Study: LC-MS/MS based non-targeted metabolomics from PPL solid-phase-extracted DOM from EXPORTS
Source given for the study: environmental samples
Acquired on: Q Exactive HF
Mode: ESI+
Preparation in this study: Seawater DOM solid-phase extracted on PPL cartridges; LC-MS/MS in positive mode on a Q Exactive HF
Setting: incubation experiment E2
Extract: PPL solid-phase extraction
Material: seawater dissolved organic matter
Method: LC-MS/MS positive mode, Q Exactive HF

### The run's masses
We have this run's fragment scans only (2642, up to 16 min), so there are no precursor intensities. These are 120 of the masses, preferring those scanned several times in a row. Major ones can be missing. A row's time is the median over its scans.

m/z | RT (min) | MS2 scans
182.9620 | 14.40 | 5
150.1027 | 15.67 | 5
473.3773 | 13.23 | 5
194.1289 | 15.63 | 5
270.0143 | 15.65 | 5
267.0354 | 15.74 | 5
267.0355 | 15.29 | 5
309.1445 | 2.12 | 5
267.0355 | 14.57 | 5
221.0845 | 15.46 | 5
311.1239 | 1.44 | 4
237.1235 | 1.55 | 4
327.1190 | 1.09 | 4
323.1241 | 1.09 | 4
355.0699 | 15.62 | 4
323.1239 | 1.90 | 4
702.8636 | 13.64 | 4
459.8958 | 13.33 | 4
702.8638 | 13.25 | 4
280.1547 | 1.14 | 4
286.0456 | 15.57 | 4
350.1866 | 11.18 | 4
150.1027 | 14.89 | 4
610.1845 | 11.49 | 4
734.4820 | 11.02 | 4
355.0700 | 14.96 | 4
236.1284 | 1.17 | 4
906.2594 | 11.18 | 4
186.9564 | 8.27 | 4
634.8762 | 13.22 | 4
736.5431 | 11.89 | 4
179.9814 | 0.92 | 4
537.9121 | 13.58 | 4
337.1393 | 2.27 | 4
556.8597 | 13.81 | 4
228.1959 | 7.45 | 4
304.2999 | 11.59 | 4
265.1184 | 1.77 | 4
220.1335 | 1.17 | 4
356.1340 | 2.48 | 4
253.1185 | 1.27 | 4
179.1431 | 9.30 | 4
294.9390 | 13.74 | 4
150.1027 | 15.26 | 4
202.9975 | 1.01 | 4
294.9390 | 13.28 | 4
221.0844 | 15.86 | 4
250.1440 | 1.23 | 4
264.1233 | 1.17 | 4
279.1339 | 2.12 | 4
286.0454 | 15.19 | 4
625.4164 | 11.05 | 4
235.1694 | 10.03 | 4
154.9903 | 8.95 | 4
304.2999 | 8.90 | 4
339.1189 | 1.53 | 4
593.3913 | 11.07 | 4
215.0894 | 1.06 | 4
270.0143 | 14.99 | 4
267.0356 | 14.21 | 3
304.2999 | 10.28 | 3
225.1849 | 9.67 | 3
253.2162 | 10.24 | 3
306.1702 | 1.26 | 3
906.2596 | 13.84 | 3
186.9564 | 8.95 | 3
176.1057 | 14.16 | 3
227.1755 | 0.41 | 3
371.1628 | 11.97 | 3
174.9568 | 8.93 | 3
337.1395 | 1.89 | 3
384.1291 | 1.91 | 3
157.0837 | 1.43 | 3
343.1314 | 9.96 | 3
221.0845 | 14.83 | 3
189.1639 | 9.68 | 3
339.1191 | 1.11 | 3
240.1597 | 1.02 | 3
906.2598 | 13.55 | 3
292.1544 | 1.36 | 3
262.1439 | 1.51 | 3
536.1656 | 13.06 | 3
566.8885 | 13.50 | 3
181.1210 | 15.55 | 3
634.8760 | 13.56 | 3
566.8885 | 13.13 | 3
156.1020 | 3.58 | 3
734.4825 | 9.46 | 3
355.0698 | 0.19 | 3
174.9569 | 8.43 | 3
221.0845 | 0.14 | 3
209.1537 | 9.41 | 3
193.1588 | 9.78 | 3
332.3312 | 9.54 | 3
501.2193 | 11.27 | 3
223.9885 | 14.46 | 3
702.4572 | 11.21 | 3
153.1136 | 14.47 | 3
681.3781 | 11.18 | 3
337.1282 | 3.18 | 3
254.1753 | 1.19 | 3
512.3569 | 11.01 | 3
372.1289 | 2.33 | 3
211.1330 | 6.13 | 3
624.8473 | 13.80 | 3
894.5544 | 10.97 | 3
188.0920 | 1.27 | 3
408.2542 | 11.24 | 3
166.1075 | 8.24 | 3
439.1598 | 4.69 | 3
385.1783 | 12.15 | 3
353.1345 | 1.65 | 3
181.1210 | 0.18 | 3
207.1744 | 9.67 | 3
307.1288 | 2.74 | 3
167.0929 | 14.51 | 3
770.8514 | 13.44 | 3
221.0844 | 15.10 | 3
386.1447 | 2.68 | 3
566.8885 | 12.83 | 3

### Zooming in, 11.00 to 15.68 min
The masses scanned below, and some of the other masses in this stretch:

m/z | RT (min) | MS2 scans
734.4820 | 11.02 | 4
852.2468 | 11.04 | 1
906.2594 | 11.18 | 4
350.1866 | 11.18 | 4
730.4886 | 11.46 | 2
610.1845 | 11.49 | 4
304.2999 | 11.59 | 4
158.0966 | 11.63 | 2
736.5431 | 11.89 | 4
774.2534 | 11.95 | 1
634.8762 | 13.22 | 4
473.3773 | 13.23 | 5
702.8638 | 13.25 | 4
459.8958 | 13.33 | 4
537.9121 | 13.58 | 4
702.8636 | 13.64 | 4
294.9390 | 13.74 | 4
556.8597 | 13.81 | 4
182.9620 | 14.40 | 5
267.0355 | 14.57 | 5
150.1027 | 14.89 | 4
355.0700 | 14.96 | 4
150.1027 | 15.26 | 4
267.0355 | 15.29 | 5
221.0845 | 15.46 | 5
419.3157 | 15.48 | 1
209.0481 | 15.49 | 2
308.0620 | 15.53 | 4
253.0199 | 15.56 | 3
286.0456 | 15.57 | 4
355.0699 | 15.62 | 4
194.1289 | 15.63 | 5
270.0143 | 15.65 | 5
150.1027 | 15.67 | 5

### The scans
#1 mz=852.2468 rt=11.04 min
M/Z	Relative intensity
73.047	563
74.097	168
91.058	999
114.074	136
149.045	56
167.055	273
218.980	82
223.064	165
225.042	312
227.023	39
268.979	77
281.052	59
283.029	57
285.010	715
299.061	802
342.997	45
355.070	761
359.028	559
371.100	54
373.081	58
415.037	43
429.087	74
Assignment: Likely siloxane background ion.

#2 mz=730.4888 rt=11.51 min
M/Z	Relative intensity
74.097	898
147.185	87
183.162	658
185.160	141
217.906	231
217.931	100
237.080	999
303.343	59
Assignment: Small ions: 74.097 C4H12N+. Candidate ion formulas, none certain: C42H68NO9+ 0.44.

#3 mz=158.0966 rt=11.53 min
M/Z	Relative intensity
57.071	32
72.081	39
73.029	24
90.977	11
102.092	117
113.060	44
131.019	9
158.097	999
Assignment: Ion formula probably C11H12N+. May be an in-source fragment.

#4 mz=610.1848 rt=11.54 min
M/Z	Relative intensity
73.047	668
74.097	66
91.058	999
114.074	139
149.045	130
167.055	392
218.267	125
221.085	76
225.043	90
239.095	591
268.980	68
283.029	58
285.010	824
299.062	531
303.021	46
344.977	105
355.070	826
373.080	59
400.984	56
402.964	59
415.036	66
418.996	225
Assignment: Likely siloxane background ion.

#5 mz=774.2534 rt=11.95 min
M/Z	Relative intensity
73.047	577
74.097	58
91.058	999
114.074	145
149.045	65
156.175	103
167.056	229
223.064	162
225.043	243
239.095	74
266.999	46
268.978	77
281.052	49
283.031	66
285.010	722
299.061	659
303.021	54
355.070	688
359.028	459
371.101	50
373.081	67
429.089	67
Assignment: Likely siloxane background ion.

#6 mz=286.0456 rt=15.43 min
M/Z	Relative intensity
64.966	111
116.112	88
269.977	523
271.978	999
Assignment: Likely inorganic or metal-containing ion. A better scan would help confirm this.

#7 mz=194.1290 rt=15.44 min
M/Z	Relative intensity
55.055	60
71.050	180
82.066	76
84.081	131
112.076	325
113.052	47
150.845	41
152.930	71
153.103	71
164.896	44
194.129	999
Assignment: C10H16N3O+; most likely C10H15N3O as [M+H]+. No structure assigned.
Peaks: 55.055: C4H7+; 71.050: C4H7O+; 82.066: C5H8N+; 84.081: C5H10N+; 112.076: C6H10NO+ loss of C4H6N2; 153.103: C8H13N2O+ loss of C2H3N; 194.129: precursor

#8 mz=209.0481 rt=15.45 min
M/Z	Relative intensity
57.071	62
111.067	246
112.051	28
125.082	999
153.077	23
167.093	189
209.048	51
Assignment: Small ions: 111.067 C4H7N4+.

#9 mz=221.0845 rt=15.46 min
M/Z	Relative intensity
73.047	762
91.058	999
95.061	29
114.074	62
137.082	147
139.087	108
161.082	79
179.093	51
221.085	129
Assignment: Likely metal adduct ion.

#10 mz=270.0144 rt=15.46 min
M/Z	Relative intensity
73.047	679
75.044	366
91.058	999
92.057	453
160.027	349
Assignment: Likely siloxane background ion. A better scan would help confirm this.

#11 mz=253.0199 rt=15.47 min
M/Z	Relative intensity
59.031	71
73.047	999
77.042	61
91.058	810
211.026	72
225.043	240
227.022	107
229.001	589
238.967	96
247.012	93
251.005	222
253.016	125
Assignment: Likely iron adduct ion: FeC7H17O4S+.

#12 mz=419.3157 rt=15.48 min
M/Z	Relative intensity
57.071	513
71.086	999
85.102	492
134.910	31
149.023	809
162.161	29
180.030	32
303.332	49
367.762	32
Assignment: C26H43O4+; most likely C26H42O4 as [M+H]+. No structure assigned. Likely class: Benzene and substituted derivatives.
Peaks: 57.071: C4H9+; 71.086: C5H11+; 85.102: C6H13+; 149.023: C8H5O3+

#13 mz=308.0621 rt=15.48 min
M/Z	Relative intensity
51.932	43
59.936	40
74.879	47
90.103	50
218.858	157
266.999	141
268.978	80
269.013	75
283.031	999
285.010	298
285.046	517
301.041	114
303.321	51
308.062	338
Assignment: Likely metal adduct ion.

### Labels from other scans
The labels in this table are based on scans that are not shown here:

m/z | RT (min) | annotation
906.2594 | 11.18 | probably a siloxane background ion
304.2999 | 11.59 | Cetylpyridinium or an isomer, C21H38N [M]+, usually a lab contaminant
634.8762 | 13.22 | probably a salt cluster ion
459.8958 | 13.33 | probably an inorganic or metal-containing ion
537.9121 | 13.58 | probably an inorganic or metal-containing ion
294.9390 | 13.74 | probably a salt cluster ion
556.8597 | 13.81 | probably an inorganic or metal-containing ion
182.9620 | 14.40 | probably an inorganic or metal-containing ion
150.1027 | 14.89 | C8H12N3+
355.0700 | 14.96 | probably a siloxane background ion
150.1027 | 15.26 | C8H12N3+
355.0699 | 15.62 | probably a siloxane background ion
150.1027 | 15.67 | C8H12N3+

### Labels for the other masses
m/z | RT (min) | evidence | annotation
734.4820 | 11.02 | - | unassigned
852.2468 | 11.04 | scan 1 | probably a siloxane background ion
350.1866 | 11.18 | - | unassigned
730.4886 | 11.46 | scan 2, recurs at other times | unassigned (perhaps background, or a peak's tail)
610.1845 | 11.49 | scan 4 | probably a siloxane background ion
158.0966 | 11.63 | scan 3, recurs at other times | tentatively C11H12N+ (perhaps background, or a peak's tail)
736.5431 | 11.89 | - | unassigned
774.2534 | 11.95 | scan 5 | probably a siloxane background ion
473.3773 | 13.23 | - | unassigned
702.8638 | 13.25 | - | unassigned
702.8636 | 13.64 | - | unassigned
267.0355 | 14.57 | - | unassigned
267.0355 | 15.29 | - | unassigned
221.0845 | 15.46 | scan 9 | probably a metal adduct ion
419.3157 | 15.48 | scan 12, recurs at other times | probably C26H42O4 [M+H]+ (perhaps background, or a peak's tail)
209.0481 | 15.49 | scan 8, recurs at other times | unassigned (perhaps background, or a peak's tail)
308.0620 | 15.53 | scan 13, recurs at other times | probably a metal adduct ion (perhaps background, or a peak's tail)
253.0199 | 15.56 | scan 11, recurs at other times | probably an iron adduct ion (perhaps background, or a peak's tail)
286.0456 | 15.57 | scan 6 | probably an inorganic or metal-containing ion
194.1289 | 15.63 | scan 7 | probably C10H15N3O [M+H]+
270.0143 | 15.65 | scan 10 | probably a siloxane background ion